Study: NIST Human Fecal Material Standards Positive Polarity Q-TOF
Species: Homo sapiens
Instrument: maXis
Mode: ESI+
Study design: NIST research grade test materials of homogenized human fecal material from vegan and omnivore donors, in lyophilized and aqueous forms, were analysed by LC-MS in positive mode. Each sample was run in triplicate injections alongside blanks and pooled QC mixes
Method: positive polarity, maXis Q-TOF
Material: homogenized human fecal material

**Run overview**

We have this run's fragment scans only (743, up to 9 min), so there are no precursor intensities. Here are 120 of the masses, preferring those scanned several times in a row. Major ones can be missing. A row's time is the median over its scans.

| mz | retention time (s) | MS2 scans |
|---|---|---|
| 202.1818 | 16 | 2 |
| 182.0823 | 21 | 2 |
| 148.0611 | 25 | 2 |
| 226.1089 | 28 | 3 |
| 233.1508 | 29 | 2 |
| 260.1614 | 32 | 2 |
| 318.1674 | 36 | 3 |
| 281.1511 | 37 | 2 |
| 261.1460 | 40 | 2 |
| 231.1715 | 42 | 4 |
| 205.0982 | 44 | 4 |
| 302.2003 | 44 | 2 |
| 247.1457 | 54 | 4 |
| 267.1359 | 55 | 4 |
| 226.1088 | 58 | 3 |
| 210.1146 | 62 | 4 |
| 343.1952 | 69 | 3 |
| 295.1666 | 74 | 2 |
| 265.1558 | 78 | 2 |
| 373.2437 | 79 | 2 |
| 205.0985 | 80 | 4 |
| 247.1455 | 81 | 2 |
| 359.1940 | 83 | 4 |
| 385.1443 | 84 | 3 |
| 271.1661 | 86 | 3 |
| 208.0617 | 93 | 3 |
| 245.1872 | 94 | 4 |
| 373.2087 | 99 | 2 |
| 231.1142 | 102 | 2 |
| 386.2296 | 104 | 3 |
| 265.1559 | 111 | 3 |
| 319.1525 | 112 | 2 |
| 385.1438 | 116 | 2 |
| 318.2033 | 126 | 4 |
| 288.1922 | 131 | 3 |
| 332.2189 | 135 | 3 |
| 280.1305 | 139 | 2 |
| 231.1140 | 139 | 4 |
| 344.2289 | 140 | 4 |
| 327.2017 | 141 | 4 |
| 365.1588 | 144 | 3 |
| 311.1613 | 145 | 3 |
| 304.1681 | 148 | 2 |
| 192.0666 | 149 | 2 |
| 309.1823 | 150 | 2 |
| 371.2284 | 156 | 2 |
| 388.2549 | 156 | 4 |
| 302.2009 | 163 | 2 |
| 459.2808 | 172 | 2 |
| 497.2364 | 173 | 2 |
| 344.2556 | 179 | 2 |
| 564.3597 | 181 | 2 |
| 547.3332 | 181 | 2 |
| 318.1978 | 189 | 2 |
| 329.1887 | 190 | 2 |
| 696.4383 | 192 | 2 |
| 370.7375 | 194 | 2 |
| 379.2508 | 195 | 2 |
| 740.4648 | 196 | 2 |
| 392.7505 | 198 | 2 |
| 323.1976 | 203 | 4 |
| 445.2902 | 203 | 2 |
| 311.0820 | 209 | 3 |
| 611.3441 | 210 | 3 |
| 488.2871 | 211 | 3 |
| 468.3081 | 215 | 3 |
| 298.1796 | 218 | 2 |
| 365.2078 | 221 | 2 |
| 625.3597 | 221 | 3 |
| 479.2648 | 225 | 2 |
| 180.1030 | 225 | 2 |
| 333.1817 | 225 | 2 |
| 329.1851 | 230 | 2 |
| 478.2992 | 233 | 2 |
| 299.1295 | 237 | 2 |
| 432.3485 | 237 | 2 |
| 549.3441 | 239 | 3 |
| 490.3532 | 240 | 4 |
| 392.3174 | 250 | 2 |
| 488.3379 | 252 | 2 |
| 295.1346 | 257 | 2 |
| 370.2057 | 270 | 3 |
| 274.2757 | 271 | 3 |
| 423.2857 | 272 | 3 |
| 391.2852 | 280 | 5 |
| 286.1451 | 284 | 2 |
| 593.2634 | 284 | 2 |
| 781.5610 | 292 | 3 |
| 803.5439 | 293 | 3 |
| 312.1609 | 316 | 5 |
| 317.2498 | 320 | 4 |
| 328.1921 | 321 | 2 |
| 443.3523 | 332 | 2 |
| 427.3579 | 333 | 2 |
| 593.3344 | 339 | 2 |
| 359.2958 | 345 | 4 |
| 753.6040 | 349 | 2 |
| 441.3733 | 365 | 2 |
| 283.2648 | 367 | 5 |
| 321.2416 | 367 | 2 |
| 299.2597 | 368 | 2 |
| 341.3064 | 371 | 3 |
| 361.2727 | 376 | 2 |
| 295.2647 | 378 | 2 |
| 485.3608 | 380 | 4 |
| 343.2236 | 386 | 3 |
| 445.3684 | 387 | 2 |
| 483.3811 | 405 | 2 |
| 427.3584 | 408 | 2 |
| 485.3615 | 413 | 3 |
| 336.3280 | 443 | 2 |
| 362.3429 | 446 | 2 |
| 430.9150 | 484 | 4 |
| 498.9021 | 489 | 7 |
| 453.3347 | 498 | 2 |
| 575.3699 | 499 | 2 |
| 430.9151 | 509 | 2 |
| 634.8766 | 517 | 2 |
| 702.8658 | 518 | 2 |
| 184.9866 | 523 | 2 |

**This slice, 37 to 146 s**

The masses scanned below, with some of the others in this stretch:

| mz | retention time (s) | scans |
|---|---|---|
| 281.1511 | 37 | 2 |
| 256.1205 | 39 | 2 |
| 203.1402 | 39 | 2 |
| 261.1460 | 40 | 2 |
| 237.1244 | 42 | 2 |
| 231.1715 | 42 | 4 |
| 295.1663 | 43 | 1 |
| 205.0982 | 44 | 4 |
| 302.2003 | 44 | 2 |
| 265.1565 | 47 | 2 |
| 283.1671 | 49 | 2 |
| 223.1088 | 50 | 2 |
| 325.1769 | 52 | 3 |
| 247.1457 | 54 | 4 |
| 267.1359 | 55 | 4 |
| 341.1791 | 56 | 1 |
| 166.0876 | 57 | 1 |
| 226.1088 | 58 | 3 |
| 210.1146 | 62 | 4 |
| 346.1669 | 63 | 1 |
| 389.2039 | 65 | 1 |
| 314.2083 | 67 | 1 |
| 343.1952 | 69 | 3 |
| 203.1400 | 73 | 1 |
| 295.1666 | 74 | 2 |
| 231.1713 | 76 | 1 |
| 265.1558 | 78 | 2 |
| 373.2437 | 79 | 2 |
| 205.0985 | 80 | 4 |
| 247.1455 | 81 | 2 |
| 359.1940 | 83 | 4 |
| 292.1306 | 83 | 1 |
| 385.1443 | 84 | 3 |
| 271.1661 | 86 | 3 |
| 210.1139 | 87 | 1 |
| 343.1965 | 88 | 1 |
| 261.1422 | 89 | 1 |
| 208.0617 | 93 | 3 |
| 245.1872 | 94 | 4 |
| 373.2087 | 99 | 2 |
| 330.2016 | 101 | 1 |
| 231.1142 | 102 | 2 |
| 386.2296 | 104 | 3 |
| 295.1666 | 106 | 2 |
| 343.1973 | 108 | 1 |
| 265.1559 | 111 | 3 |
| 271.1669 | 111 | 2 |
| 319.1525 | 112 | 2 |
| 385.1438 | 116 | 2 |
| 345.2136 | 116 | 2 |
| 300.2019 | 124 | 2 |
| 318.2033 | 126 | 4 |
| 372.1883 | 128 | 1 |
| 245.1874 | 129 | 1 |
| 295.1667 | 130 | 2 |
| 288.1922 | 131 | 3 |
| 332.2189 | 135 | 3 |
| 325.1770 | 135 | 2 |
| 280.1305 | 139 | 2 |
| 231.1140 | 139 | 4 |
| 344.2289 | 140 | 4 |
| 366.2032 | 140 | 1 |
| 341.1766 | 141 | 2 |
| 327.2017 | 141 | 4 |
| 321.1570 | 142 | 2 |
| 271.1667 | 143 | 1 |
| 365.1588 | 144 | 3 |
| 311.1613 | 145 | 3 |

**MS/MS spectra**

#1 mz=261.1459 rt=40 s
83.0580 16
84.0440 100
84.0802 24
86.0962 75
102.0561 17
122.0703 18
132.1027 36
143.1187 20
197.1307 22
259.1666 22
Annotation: Ion C11H21N2O5+, likely [M+H]+ of C11H20N2O5; structure open. Estimated probability 0.74. Likely class: Carboxylic acids and derivatives.
Assigned peaks: 84.0440 = C4H6NO+ (C7H15NO4 lost); 84.0802 = C5H10N+ (C6H11NO5 lost); 86.0962 = C5H12N+ (C6H9NO5 lost); 102.0561 = C4H8NO2+ (C7H13NO3 lost); 132.1027 = C6H14NO2+ (C5H7NO3 lost); 143.1187 = C7H15N2O+ (C4H6O4 lost); 197.1307 = C10H17N2O2+ (CH2O2 + H2O lost)
Ranked candidates for C11H20N2O5 [M+H]+: Glu-Leu, CC(C)CC(NC(=O)C(N)CCC(=O)O)C(=O)O: 0.15; gamma-Glu-Ile, CCC(C)C(NC(=O)CCC(N)C(=O)O)C(=O)O: 0.09; glutamylisoleucine, CCC(C)C(NC(=O)C(N)CCC(=O)O)C(=O)O: 0.05; 2-[[(4S)-4-amino-4-carboxybutanoyl]amino]hexanoic acid, CCCCC(NC(=O)CCC(N)C(=O)O)C(=O)O: 0.05; other: 0.66

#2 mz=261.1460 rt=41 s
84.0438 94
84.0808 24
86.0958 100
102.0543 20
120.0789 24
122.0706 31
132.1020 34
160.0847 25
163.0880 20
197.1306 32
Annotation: Ion formula probably C11H21N2O5+. Estimated probability 0.80. Likely class: Carboxylic acids and derivatives.
Assigned peaks: 84.0438 = C4H6NO+ (C7H15NO4 lost); 84.0808 = C5H10N+ (C6H11NO5 lost); 86.0958 = C5H12N+ (C6H9NO5 lost); 102.0543 = C4H8NO2+ (C7H13NO3 lost); 132.1020 = C6H14NO2+ (C5H7NO3 lost); 163.0880 = C9H11N2O+; 197.1306 = C10H17N2O2+ (CH2O2 + H2O lost)
Ranked candidates for C11H20N2O5 [M+H]+: gamma-Glu-Ile, CCC(C)C(NC(=O)CCC(N)C(=O)O)C(=O)O: 0.05; Glu-Leu, CC(C)CC(NC(=O)C(N)CCC(=O)O)C(=O)O: 0.03; gamma-Glutamylleucine, CC(C)CC(NC(=O)CCC(N)C(=O)O)C(=O)O: 0.03; other: 0.89

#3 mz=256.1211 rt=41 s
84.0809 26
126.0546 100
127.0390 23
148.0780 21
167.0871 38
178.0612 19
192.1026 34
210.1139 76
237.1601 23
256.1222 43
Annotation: Ion formula probably C12H18NO5+. Estimated probability 0.69.
Assigned peaks: 84.0809 = C5H10N+ (C7H8O5 lost); 126.0546 = C6H8NO2+ (C6H10O3 lost); 127.0390 = C6H7O3+ (C6H11NO2 lost); 192.1026 = C11H14NO2+ (CH2O2 + H2O lost); 210.1139 = C11H16NO3+ (CH2O2 lost)

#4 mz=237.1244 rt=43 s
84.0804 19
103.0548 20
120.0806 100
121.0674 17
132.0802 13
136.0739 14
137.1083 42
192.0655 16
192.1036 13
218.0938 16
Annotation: Ion formula probably C12H17N2O3+. Estimated probability 0.79.
Assigned peaks: 84.0804 = C5H10N+ (C7H7NO3 lost); 103.0548 = C8H7+ (C4H10N2O3 lost); 120.0806 = C8H10N+ (C4H7NO3 lost); 132.0802 = C9H10N+ (C3H7NO3 lost); 137.1083 = C8H13N2+ (C4H4O3 lost); 192.0655 = C10H10NO3+ (C2H7N lost); 192.1036 = C11H14NO2+ (CH3NO lost)

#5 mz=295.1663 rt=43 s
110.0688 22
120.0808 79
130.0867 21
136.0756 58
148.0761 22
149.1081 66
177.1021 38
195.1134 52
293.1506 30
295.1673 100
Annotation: Ion formula probably C15H23N2O4+. Estimated probability 0.55.
Assigned peaks: 120.0808 = C8H10N+ (C7H13NO4 lost); 130.0867 = C6H12NO2+ (C9H11NO2 lost); 136.0756 = C8H10NO+ (C7H13NO3 lost); 148.0761 = C9H10NO+ (C6H13NO3 lost); 149.1081 = C9H13N2+ (C6H10O4 lost); 177.1021 = C10H13N2O+ (C5H10O3 lost); 195.1134 = C10H15N2O2+ (C5H8O2 lost); 295.1673 = C15H23N2O4+ (precursor)

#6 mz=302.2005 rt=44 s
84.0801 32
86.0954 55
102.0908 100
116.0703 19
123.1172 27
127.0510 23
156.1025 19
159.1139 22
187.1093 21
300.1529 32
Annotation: Ion formula probably C15H28NO5+. A better scan would help confirm this. Estimated probability 0.63.
Assigned peaks: 84.0801 = C5H10N+; 86.0954 = C5H12N+; 102.0908 = C5H12NO+; 116.0703 = C5H10NO2+ (C10H18O3 lost); 123.1172 = C9H15+ (C6H13NO5 lost); 156.1025 = C8H14NO2+ (C7H14O3 lost)
Ranked candidates for C15H27NO5 [M+H]+: CCON1C(C)(C)CC(OC(=O)CCC(=O)O)CC1(C)C: 0.08; CC1(C)CC(OC(=O)CCC(=O)O)CC(C)(C)N1CCO: 0.03; other: 0.89

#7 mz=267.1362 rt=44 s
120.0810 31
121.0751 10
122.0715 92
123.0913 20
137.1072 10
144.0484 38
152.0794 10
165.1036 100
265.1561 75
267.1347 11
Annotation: Ion formula probably C13H19N2O4+. Estimated probability 0.65.
Assigned peaks: 120.0810 = C8H10N+ (C5H9NO4 lost); 121.0751 = C7H9N2+ (C6H10O4 lost); 123.0913 = C7H11N2+ (C6H8O4 lost); 137.1072 = C8H13N2+ (C5H6O4 lost); 165.1036 = C9H13N2O+ (C4H6O3 lost); 267.1347 = C13H19N2O4+ (precursor)
Ranked candidates for C13H18N2O4 [M+H]+: H-Thr-Phe-OH, CC(O)C(N)C(=O)NC(Cc1ccccc1)C(=O)O: 0.17; other: 0.83

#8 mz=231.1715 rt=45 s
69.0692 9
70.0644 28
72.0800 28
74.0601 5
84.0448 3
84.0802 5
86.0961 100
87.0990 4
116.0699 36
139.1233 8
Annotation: Tentatively H-Ile-Val-OH, CCC(C)C(N)C(=O)NC(C(=O)O)C(C)C or a related isomer (C11H22N2O3, [M+H]+). Estimated probability 0.58. Likely class: Carboxylic acids and derivatives.
Assigned peaks: 69.0692 = C5H9+ (C6H14N2O3 lost); 70.0644 = C4H8N+ (C7H15NO3 lost); 72.0800 = C4H10N+ (C7H13NO3 lost); 74.0601 = C3H8NO+ (C8H15NO2 lost); 84.0802 = C5H10N+ (C6H13NO3 lost); 86.0961 = C5H12N+ (C6H11NO3 lost); 116.0699 = C5H10NO2+ (C6H13NO lost); 139.1233 = C8H15N2+ (C3H8O3 lost)
Ranked candidates for C11H22N2O3 [M+H]+: H-Ile-Val-OH, CCC(C)C(N)C(=O)NC(C(=O)O)C(C)C: 0.11; Leucylvaline, CC(C)CC(N)C(=O)NC(C(=O)O)C(C)C: 0.09; other: 0.80

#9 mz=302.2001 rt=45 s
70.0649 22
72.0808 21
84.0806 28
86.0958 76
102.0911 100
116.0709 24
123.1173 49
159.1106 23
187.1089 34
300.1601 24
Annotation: Ion formula probably C15H28NO5+. A better scan would help confirm this. Estimated probability 0.50.
Assigned peaks: 70.0649 = C4H8N+; 72.0808 = C4H10N+; 84.0806 = C5H10N+; 86.0958 = C5H12N+; 102.0911 = C5H12NO+; 116.0709 = C5H10NO2+ (C10H18O3 lost); 123.1173 = C9H15+ (C6H13NO5 lost)
Ranked candidates for C15H27NO5 [M+H]+: CCON1C(C)(C)CC(OC(=O)CCC(=O)O)CC1(C)C: 0.09; CC1(C)CC(OC(=O)CCC(=O)O)CC(C)(C)N1CCO: 0.03; other: 0.88

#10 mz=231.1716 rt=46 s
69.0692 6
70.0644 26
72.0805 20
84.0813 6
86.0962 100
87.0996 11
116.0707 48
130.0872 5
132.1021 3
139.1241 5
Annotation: Tentatively H-Ile-Val-OH, CCC(C)C(N)C(=O)NC(C(=O)O)C(C)C or a related isomer (C11H22N2O3, [M+H]+). Estimated probability 0.58. Likely class: Carboxylic acids and derivatives.
Assigned peaks: 69.0692 = C5H9+ (C6H14N2O3 lost); 70.0644 = C4H8N+ (C7H15NO3 lost); 72.0805 = C4H10N+ (C7H13NO3 lost); 84.0813 = C5H10N+ (C6H13NO3 lost); 86.0962 = C5H12N+ (C6H11NO3 lost); 116.0707 = C5H10NO2+ (C6H13NO lost); 130.0872 = C6H12NO2+ (C5H11NO lost); 139.1241 = C8H15N2+ (C3H8O3 lost)
Ranked candidates for C11H22N2O3 [M+H]+: H-Ile-Val-OH, CCC(C)C(N)C(=O)NC(C(=O)O)C(C)C: 0.11; Leucylvaline, CC(C)CC(N)C(=O)NC(C(=O)O)C(C)C: 0.09; other: 0.80

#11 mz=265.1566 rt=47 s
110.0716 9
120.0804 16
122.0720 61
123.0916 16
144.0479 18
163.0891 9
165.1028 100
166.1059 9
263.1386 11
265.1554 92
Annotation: Ion formula probably C14H21N2O3+. The call may need more than this one scan. Estimated probability 0.53.
Assigned peaks: 120.0804 = C8H10N+ (C6H11NO3 lost); 123.0916 = C7H11N2+ (C7H10O3 lost); 165.1028 = C9H13N2O+ (C5H8O2 lost); 265.1554 = C14H21N2O3+ (precursor)

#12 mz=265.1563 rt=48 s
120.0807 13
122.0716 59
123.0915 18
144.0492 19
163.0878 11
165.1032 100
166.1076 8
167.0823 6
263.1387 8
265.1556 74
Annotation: Ion formula probably C14H21N2O3+. Another ion of the same compound would help confirm this. Estimated probability 0.82.
Assigned peaks: 120.0807 = C8H10N+ (C6H11NO3 lost); 123.0915 = C7H11N2+ (C7H10O3 lost); 163.0878 = C9H11N2O+ (C5H10O2 lost); 165.1032 = C9H13N2O+ (C5H8O2 lost); 167.0823 = C8H11N2O2+ (C6H10O lost); 265.1556 = C14H21N2O3+ (precursor)

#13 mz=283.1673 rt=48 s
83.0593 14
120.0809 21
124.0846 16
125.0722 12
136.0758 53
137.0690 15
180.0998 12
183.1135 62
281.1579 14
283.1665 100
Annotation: Formula candidates: C14H23N2O4+ 0.14. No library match.

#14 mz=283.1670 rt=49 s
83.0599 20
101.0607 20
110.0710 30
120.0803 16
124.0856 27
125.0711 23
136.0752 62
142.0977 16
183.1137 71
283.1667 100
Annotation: Ion formula probably C14H23N2O4+. A better scan would help confirm this. Estimated probability 0.58.
Assigned peaks: 83.0599 = C4H7N2+; 101.0607 = C5H9O2+ (C9H14N2O2 lost); 120.0803 = C8H10N+ (C6H13NO4 lost); 125.0711 = C6H9N2O+ (C8H14O3 lost); 136.0752 = C8H10NO+ (C6H13NO3 lost); 183.1137 = C9H15N2O2+ (C5H8O2 lost); 283.1667 = C14H23N2O4+ (precursor)

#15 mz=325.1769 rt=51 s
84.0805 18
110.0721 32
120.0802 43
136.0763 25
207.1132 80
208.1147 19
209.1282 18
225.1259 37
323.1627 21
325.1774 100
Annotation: By mass alone: 84.0805 C5H10N+. Commonly read as 84.0805 (lysine or pipecolate immonium), though other structures fit. Formula candidates: C16H25N2O5+ 0.28. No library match.

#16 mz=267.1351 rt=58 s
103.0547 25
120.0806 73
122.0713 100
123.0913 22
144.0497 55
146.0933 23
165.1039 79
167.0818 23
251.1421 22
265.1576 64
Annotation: Ion formula probably C13H19N2O4+. Estimated probability 0.65.
Assigned peaks: 103.0547 = C8H7+ (C5H12N2O4 lost); 120.0806 = C8H10N+ (C5H9NO4 lost); 123.0913 = C7H11N2+ (C6H8O4 lost); 165.1039 = C9H13N2O+ (C4H6O3 lost); 167.0818 = C8H11N2O2+ (C5H8O2 lost)
Ranked candidates for C13H18N2O4 [M+H]+: H-Thr-Phe-OH, CC(O)C(N)C(=O)NC(Cc1ccccc1)C(=O)O: 0.18; other: 0.82

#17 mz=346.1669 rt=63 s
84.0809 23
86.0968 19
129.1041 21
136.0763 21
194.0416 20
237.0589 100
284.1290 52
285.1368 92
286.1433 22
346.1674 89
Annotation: Precursor loses C2H4O2 to 286.1433. By mass alone: 129.1041 C6H13N2O+, 86.0968 C5H12N+, 84.0809 C5H10N+. Commonly read as 86.0968 (leucine or isoleucine immonium), 84.0809 (lysine or pipecolate immonium), though other structures fit. Formula candidates: C20H20N5O+ 0.15. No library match.

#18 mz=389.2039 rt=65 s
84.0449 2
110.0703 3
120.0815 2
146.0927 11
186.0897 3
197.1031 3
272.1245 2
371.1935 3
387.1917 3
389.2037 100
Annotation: Ion C16H29N4O7+, likely [M+H]+ of C16H28N4O7; structure open. A better scan would help confirm this. Estimated probability 0.78.
Assigned peaks: 84.0449 = C4H6NO+; 110.0703 = C5H8N3+; 120.0815 = C8H10N+; 146.0927 = C5H12N3O2+; 272.1245 = C11H18N3O5+ (C5H11NO2 lost); 371.1935 = C16H27N4O6+ (H2O lost); 389.2037 = C16H29N4O7+ (precursor)

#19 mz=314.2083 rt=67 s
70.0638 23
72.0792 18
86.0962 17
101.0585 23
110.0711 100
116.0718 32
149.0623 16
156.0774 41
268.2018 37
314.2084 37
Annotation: Ion formula probably C15H28N3O4+. A better scan would help confirm this. Estimated probability 0.81.
Assigned peaks: 70.0638 = C4H8N+; 72.0792 = C4H10N+; 86.0962 = C5H12N+; 110.0711 = C5H8N3+; 116.0718 = C5H10NO2+ (C10H18N2O2 lost); 156.0774 = C6H10N3O2+ (C9H18O2 lost); 268.2018 = C14H26N3O2+ (CH2O2 lost); 314.2084 = C15H28N3O4+ (precursor)

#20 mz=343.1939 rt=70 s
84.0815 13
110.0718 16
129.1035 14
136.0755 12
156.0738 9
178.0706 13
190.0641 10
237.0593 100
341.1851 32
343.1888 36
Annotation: By mass alone: 84.0815 C5H10N+. Formula: undetermined. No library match.

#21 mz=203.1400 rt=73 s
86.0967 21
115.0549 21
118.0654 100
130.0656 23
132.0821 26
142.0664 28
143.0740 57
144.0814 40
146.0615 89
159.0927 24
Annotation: Tentatively Ala-Leu, CC(C)CC(NC(=O)C(C)N)C(=O)O or a related isomer (C9H18N2O3, [M+H]+). Much of the strong signal is not assigned to this ion.

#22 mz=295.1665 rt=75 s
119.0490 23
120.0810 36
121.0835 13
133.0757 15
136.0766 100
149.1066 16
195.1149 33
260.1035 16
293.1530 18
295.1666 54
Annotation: Ion C15H23N2O4+, likely [M+H]+ of C15H22N2O4; structure open. Estimated probability 0.90. Likely class: Carboxylic acids and derivatives.
Assigned peaks: 119.0490 = C8H7O+ (C7H16N2O3 lost); 120.0810 = C8H10N+ (C7H13NO4 lost); 133.0757 = C8H9N2+ (C7H14O4 lost); 136.0766 = C8H10NO+ (C7H13NO3 lost); 149.1066 = C9H13N2+ (C6H10O4 lost); 195.1149 = C10H15N2O2+ (C5H8O2 lost); 295.1666 = C15H23N2O4+ (precursor)
Ranked candidates for C15H22N2O4 [M+H]+: H-Tyr-Ile-OH, CCC(C)C(NC(=O)C(N)Cc1ccc(O)cc1)C(=O)O: 0.08; H-Tyr-Leu-OH, CC(C)CC(NC(=O)C(N)Cc1ccc(O)cc1)C(=O)O: 0.04; 2-(6-aminohexanoylamino)-3-(4-hydroxyphenyl)propanoic acid, NCCCCCC(=O)NC(Cc1ccc(O)cc1)C(=O)O: 0.03; other: 0.85

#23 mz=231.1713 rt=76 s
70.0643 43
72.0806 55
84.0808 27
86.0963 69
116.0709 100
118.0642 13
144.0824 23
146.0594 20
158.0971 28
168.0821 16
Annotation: Ion C11H23N2O3+, likely [M+H]+ of C11H22N2O3; structure open. Estimated probability 0.87. Likely class: Carboxylic acids and derivatives.
Assigned peaks: 70.0643 = C4H8N+ (C7H15NO3 lost); 72.0806 = C4H10N+ (C7H13NO3 lost); 84.0808 = C5H10N+ (C6H13NO3 lost); 86.0963 = C5H12N+ (C6H11NO3 lost); 116.0709 = C5H10NO2+ (C6H13NO lost); 118.0642 = C8H8N+

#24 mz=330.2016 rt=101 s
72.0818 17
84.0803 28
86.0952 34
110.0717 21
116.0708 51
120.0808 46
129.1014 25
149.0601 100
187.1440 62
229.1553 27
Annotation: Ion C15H28N3O5+, likely [M+H]+ of C15H27N3O5; structure open. Estimated probability 0.88. Likely class: Carboxylic acids and derivatives. A better scan would help confirm this.
Assigned peaks: 72.0818 = C4H10N+; 84.0803 = C5H10N+; 86.0952 = C5H12N+; 110.0717 = C5H8N3+; 116.0708 = C5H10NO2+; 120.0808 = C8H10N+; 129.1014 = C6H13N2O+; 149.0601 = C9H9O2+; 187.1440 = C9H19N2O2+ (C6H9NO3 lost); 229.1553 = C11H21N2O3+ (C4H7NO2 lost)

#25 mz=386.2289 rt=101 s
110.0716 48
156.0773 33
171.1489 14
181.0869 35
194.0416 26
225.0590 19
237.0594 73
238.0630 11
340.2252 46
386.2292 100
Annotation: Ion formula probably C18H32N3O6+. A better scan would help confirm this. Estimated probability 0.76.
Assigned peaks: 110.0716 = C5H8N3+; 156.0773 = C6H10N3O2+; 171.1489 = C9H19N2O+; 181.0869 = C10H13O3+; 194.0416 = C4H8N3O6+ (C14H24 lost); 340.2252 = C17H30N3O4+ (CH2O2 lost); 386.2292 = C18H32N3O6+ (precursor)

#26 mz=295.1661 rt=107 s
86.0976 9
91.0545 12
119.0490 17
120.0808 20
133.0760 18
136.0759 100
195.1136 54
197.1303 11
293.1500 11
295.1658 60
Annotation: Ion C15H23N2O4+, likely [M+H]+ of C15H22N2O4; structure open. Estimated probability 0.90. Likely class: Carboxylic acids and derivatives.
Assigned peaks: 86.0976 = C5H12N+; 91.0545 = C7H7+; 119.0490 = C8H7O+ (C7H16N2O3 lost); 120.0808 = C8H10N+ (C7H13NO4 lost); 133.0760 = C8H9N2+ (C7H14O4 lost); 136.0759 = C8H10NO+ (C7H13NO3 lost); 195.1136 = C10H15N2O2+ (C5H8O2 lost); 197.1303 = C10H17N2O2+ (C5H6O2 lost); 295.1658 = C15H23N2O4+ (precursor)
Ranked candidates for C15H22N2O4 [M+H]+: H-Tyr-Ile-OH, CCC(C)C(NC(=O)C(N)Cc1ccc(O)cc1)C(=O)O: 0.15; H-Tyr-Leu-OH, CC(C)CC(NC(=O)C(N)Cc1ccc(O)cc1)C(=O)O: 0.09; other: 0.76

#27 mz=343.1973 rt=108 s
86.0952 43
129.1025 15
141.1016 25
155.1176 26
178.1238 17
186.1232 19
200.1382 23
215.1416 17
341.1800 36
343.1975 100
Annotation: Ion C15H27N4O5+, likely [M+H]+ of C15H26N4O5; structure open. Estimated probability 0.91. Likely class: Carboxylic acids and derivatives. A better scan would help confirm this.
Assigned peaks: 86.0952 = C5H12N+; 129.1025 = C6H13N2O+; 141.1016 = C7H13N2O+; 155.1176 = C8H15N2O+ (C7H12N2O4 lost); 178.1238 = C11H16NO+ (C4H11N3O4 lost); 186.1232 = C8H16N3O2+ (C7H11NO3 lost); 200.1382 = C9H18N3O2+ (C6H9NO3 lost); 343.1975 = C15H27N4O5+ (precursor)
Ranked candidates for C15H26N4O5 [M+H]+: Asn-Ile-Pro, CCC(C)C(NC(=O)C(N)CC(N)=O)C(=O)N1CCCC1C(=O)O: 0.13; Asn-Leu-Pro, CC(C)CC(NC(=O)C(N)CC(N)=O)C(=O)N1CCCC1C(=O)O: 0.03; other: 0.84

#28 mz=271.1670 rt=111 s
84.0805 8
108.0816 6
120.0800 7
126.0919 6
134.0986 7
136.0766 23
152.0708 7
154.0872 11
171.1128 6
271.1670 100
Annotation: Ion C13H23N2O4+, likely [M+H]+ of C13H22N2O4; structure open. A better scan would help confirm this. Estimated probability 0.70.
Assigned peaks: 84.0805 = C5H10N+ (C8H13NO4 lost); 108.0816 = C7H10N+ (C6H13NO4 lost); 120.0800 = C8H10N+ (C5H13NO4 lost); 126.0919 = C7H12NO+ (C6H11NO3 lost); 136.0766 = C8H10NO+ (C5H13NO3 lost); 152.0708 = C8H10NO2+ (C5H13NO2 lost); 154.0872 = C8H12NO2+ (C5H11NO2 lost); 171.1128 = C8H15N2O2+ (C5H8O2 lost); 271.1670 = C13H23N2O4+ (precursor)

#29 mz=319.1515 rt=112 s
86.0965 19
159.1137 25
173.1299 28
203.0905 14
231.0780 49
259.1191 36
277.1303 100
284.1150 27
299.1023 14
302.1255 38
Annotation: Ion formula probably C14H19N6O3+. A better scan would help confirm this. Estimated probability 0.71.
Assigned peaks: 86.0965 = C5H12N+; 159.1137 = C7H15N2O2+ (C7H4N4O lost); 231.0780 = C12H11N2O3+ (C2H8N4 lost); 259.1191 = C13H15N4O2+ (CH4N2O lost); 277.1303 = C13H17N4O3+ (CH2N2 lost); 284.1150 = C14H14N5O2+ (H2O + NH3 lost); 302.1255 = C14H16N5O3+ (NH3 lost)

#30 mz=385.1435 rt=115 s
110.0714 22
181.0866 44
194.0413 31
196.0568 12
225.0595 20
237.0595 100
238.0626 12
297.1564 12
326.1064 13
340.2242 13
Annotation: Ion formula probably C17H25N2O6S+. Estimated probability 0.72.
Assigned peaks: 181.0866 = C10H13O3+; 225.0595 = C11H13O3S+ (C6H12N2O3 lost); 237.0595 = C12H13O3S+ (C5H12N2O3 lost); 326.1064 = C15H20NO5S+ (C2H5NO lost)

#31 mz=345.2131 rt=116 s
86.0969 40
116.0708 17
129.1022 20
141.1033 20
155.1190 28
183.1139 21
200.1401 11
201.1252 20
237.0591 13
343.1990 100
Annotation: Ion C15H29N4O5+, likely [M+H]+ of C15H28N4O5; structure open. A better scan would help confirm this. Estimated probability 0.78.
Assigned peaks: 86.0969 = C5H12N+; 116.0708 = C5H10NO2+; 129.1022 = C6H13N2O+; 141.1033 = C7H13N2O+; 155.1190 = C8H15N2O+ (C7H14N2O4 lost); 183.1139 = C9H15N2O2+ (C6H14N2O3 lost); 200.1401 = C9H18N3O2+ (C6H11NO3 lost); 201.1252 = C9H17N2O3+ (C6H12N2O2 lost)

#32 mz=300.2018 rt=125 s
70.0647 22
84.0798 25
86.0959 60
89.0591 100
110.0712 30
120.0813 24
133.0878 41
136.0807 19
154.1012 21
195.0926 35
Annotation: By mass alone: 89.0591 C4H9O2+, 86.0959 C5H12N+, 84.0798 C5H10N+, 70.0647 C4H8N+. Commonly read as 89.0591 (polyethylene glycol unit), 86.0959 (leucine or isoleucine immonium), 84.0798 (lysine or pipecolate immonium), though other structures fit. Formula: undetermined. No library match.

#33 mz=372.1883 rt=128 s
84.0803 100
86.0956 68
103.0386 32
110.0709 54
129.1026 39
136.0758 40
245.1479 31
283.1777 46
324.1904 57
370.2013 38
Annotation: Ion formula probably C14H30NO10+. The call may need more than this one scan.

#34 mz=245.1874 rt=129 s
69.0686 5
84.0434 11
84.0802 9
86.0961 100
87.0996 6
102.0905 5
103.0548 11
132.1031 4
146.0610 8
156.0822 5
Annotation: Ion C12H25N2O3+, likely [M+H]+ of C12H24N2O3; structure open. Estimated probability 0.86. Likely class: Carboxylic acids and derivatives.
Assigned peaks: 69.0686 = C5H9+ (C7H16N2O3 lost); 84.0434 = C4H6NO+ (C8H19NO2 lost); 84.0802 = C5H10N+ (C7H15NO3 lost); 86.0961 = C5H12N+ (C7H13NO3 lost); 102.0905 = C5H12NO+ (C7H13NO2 lost); 103.0548 = C8H7+; 132.1031 = C6H14NO2+ (C6H11NO lost)

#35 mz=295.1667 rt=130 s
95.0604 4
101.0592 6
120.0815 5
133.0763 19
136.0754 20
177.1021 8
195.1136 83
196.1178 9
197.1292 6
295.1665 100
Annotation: Ion formula probably C15H23N2O4+. Estimated probability 0.61.
Assigned peaks: 95.0604 = C5H7N2+; 101.0592 = C5H9O2+ (C10H14N2O2 lost); 120.0815 = C8H10N+ (C7H13NO4 lost); 133.0763 = C8H9N2+ (C7H14O4 lost); 136.0754 = C8H10NO+ (C7H13NO3 lost); 177.1021 = C10H13N2O+ (C5H10O3 lost); 195.1136 = C10H15N2O2+ (C5H8O2 lost); 197.1292 = C10H17N2O2+ (C5H6O2 lost); 295.1665 = C15H23N2O4+ (precursor)

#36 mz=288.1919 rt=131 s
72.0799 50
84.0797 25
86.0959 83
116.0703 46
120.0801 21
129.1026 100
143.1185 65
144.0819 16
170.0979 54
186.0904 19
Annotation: Ion C13H26N3O4+, likely [M+H]+ of C13H25N3O4; structure open. Estimated probability 0.87.
Assigned peaks: 72.0799 = C4H10N+; 84.0797 = C5H10N+; 86.0959 = C5H12N+; 116.0703 = C5H10NO2+ (C8H16N2O2 lost); 120.0801 = C8H10N+; 129.1026 = C6H13N2O+ (C7H13NO3 lost); 143.1185 = C7H15N2O+ (C6H11NO3 lost); 144.0819 = C10H10N+; 170.0979 = C12H12N+

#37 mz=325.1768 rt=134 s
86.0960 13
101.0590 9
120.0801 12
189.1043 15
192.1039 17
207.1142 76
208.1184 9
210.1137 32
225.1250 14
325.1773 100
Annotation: Ion formula probably C16H25N2O5+. A better scan would help confirm this. Estimated probability 0.59.
Assigned peaks: 86.0960 = C5H12N+; 101.0590 = C5H9O2+; 120.0801 = C8H10N+; 189.1043 = C11H13N2O+ (C5H12O4 lost); 192.1039 = C11H14NO2+ (C5H11NO3 lost); 207.1142 = C11H15N2O2+ (C5H10O3 lost); 210.1137 = C11H16NO3+ (C5H9NO2 lost); 225.1250 = C11H17N2O3+ (C5H8O2 lost); 325.1773 = C16H25N2O5+ (precursor)

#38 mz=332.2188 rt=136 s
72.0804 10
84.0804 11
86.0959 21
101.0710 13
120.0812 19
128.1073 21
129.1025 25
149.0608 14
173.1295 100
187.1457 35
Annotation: Ion C15H30N3O5+, likely [M+H]+ of C15H29N3O5; structure open. Estimated probability 0.96.
Assigned peaks: 72.0804 = C4H10N+; 84.0804 = C5H10N+; 86.0959 = C5H12N+; 101.0710 = C4H9N2O+; 120.0812 = C8H10N+; 128.1073 = C7H14NO+; 129.1025 = C6H13N2O+; 149.0608 = C9H9O2+; 173.1295 = C8H17N2O2+ (C7H13NO3 lost); 187.1457 = C9H19N2O2+ (C6H11NO3 lost)
Ranked candidates for C15H29N3O5 [M+H]+: Thr-Val-Ile, CCC(C)C(NC(=O)C(NC(=O)C(N)C(C)O)C(C)C)C(=O)O: 0.19; Thr-Val-Leu, CC(C)CC(NC(=O)C(NC(=O)C(N)C(C)O)C(C)C)C(=O)O: 0.17; other: 0.64

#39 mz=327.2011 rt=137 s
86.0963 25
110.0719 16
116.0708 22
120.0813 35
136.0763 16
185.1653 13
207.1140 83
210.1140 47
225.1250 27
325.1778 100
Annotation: By mass alone: 116.0708 C5H10NO2+, 86.0963 C5H12N+. Commonly read as 86.0963 (leucine or isoleucine immonium), though other structures fit. Formula: undetermined. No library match.

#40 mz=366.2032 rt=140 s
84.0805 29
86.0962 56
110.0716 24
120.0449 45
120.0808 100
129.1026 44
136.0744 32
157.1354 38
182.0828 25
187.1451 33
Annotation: Ion C18H28N3O5+, likely [M+H]+ of C18H27N3O5; structure open. Estimated probability 0.72.
Assigned peaks: 84.0805 = C5H10N+; 86.0962 = C5H12N+; 110.0716 = C5H8N3+; 120.0449 = C7H6NO+; 120.0808 = C8H10N+; 129.1026 = C6H13N2O+; 136.0744 = C8H10NO+; 157.1354 = C8H17N2O+; 182.0828 = C9H12NO3+ (C9H16N2O2 lost); 187.1451 = C9H19N2O2+ (C9H9NO3 lost)
Ranked candidates for C18H27N3O5 [M+H]+: Leu-Ser-Phe, CC(C)CC(N)C(=O)NC(CO)C(=O)NC(Cc1ccccc1)C(=O)O: 0.15; Ala-Leu-Tyr, CC(C)CC(NC(=O)C(C)N)C(=O)NC(Cc1ccc(O)cc1)C(=O)O: 0.11; Ser-Leu-Phe, CC(C)CC(NC(=O)C(N)CO)C(=O)NC(Cc1ccccc1)C(=O)O: 0.09; Ile-Ala-Tyr, CCC(C)C(N)C(=O)NC(C)C(=O)NC(Cc1ccc(O)cc1)C(=O)O: 0.09; Leu-Ala-Tyr, CC(C)CC(N)C(=O)NC(C)C(=O)NC(Cc1ccc(O)cc1)C(=O)O: 0.08; other: 0.48

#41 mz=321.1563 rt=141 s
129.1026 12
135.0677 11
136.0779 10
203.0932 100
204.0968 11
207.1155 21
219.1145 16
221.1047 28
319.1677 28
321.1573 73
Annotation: Ion formula probably C15H21N4O4+. Estimated probability 0.65.
Assigned peaks: 129.1026 = C6H13N2O+ (C9H8N2O3 lost); 135.0677 = C6H7N4+ (C9H14O4 lost); 203.0932 = C10H11N4O+ (C5H10O3 lost); 207.1155 = C11H15N2O2+ (C4H6N2O2 lost); 219.1145 = C12H15N2O2+ (C3H6N2O2 lost); 221.1047 = C10H13N4O2+ (C5H8O2 lost); 321.1573 = C15H21N4O4+ (precursor)

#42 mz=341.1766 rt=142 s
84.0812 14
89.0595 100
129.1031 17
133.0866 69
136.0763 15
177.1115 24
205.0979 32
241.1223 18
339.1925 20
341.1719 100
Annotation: Ion formula probably C16H25N2O6+. Estimated probability 0.72.
Assigned peaks: 84.0812 = C5H10N+; 89.0595 = C4H9O2+; 129.1031 = C6H13N2O+; 133.0866 = C6H13O3+; 136.0763 = C8H10NO+; 177.1115 = C8H17O4+ (C8H8N2O2 lost); 205.0979 = C11H13N2O2+ (C5H12O4 lost); 341.1719 = C16H25N2O6+ (precursor)

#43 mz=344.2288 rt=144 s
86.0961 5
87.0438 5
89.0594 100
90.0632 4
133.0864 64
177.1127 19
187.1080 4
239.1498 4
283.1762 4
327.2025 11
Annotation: heptaethylene glycol, OCCOCCOCCOCCOCCOCCOCCO; C14H30O8, [M+NH4]+. No standard was run. Estimated probability 0.94. Likely class: Organooxygen compounds.
Assigned peaks: 87.0438 = C4H7O2+; 89.0594 = C4H9O2+; 133.0864 = C6H13O3+; 177.1127 = C8H17O4+; 239.1498 = C10H23O6+ (C4H11NO2 lost); 327.2025 = C14H31O8+ (NH3 lost)
Ranked candidates for C14H30O8 [M+NH4]+: heptaethylene glycol, OCCOCCOCCOCCOCCOCCOCCO: 0.94; other: 0.06

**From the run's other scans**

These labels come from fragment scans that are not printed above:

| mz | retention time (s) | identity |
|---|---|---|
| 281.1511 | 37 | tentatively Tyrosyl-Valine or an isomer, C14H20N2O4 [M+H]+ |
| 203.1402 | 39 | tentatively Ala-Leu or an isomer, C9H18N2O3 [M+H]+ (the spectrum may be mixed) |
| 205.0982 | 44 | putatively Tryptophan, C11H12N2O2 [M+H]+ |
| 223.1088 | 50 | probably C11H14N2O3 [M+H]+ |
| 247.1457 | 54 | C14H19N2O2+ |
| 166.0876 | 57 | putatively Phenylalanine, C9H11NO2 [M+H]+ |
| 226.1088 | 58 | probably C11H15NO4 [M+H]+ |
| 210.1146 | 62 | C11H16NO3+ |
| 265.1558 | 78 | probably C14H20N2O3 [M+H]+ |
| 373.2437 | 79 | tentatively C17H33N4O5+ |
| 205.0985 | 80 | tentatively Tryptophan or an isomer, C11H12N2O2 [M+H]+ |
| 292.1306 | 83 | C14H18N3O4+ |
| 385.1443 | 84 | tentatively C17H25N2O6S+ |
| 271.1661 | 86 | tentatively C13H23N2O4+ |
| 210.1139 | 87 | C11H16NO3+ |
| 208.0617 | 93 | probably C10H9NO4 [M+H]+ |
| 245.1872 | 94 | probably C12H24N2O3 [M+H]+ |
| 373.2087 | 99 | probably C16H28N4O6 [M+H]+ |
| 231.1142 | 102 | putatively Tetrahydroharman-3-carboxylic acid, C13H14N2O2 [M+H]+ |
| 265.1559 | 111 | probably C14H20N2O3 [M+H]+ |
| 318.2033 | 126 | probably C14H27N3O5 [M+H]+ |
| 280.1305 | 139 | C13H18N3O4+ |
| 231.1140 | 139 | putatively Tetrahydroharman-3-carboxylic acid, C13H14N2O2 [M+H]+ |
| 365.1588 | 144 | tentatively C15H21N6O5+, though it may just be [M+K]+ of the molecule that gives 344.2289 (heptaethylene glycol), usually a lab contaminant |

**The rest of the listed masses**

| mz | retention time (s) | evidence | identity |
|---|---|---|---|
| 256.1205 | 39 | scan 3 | tentatively C12H18NO5+ |
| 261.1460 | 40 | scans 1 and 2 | probably C11H20N2O5 [M+H]+ |
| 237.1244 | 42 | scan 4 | tentatively C12H17N2O3+ |
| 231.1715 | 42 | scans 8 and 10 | tentatively H-Ile-Val-OH or an isomer, C11H22N2O3 [M+H]+ |
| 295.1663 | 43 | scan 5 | tentatively C15H23N2O4+ |
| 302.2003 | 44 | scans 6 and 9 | tentatively C15H28NO5+ |
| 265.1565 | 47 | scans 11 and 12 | tentatively C14H21N2O3+ |
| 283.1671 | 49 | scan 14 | tentatively C14H23N2O4+ |
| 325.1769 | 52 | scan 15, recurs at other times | unknown (perhaps background, or a peak's tail) |
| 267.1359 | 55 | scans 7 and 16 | tentatively C13H19N2O4+ |
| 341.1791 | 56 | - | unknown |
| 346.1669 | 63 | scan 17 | unknown |
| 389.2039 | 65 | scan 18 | probably C16H28N4O7 [M+H]+ |
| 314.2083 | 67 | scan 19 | tentatively C15H28N3O4+ |
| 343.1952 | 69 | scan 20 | unknown |
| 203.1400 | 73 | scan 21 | tentatively Ala-Leu or an isomer, C9H18N2O3 [M+H]+ (the spectrum may be mixed) |
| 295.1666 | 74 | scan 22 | probably C15H22N2O4 [M+H]+ |
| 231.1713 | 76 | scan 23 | probably C11H22N2O3 [M+H]+ |
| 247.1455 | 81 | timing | probably [M+H-H2O]+ of the molecule that gives 265.1558 (C14H20N2O3) |
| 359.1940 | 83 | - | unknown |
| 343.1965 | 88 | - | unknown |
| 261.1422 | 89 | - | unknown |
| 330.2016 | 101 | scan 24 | probably C15H27N3O5 [M+H]+ |
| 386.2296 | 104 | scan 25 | tentatively C18H32N3O6+ |
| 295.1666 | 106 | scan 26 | probably C15H22N2O4 [M+H]+ |
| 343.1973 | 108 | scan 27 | probably C15H26N4O5 [M+H]+ |
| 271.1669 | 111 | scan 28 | probably C13H22N2O4 [M+H]+ |
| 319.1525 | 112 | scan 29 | tentatively C14H19N6O3+ |
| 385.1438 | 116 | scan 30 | tentatively C17H25N2O6S+ |
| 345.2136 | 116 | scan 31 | probably C15H28N4O5 [M+H]+ |
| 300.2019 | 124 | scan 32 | unknown |
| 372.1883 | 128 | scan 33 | tentatively C14H30NO10+ |
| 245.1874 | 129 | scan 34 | probably C12H24N2O3 [M+H]+ |
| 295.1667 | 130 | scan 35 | tentatively C15H23N2O4+ |
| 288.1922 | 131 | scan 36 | probably C13H25N3O4 [M+H]+ |
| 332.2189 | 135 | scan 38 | probably C15H29N3O5 [M+H]+ |
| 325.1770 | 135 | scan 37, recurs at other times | tentatively C16H25N2O5+ (perhaps background, or a peak's tail) |
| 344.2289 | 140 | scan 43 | heptaethylene glycol, C14H30O8 [M+NH4]+, usually a lab contaminant |
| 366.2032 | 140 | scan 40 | probably C18H27N3O5 [M+H]+ |
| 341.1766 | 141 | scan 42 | tentatively C16H25N2O6+ |
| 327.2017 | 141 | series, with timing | probably [M+H]+ of the molecule that gives 344.2289 (heptaethylene glycol), usually a lab contaminant |
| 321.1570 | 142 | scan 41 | tentatively C15H21N4O4+ |
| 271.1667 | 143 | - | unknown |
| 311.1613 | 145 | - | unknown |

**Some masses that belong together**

- At 78 s, 2 masses probably come from one molecule, C14H20N2O3: 265.1558 [M+H]+ and 247.1455 [M+H-H2O]+.
- At 140 s, 2 masses probably come from one molecule, heptaethylene glycol (C14H30O8), usually a lab contaminant: 344.2289 [M+NH4]+ and 327.2017 [M+H]+.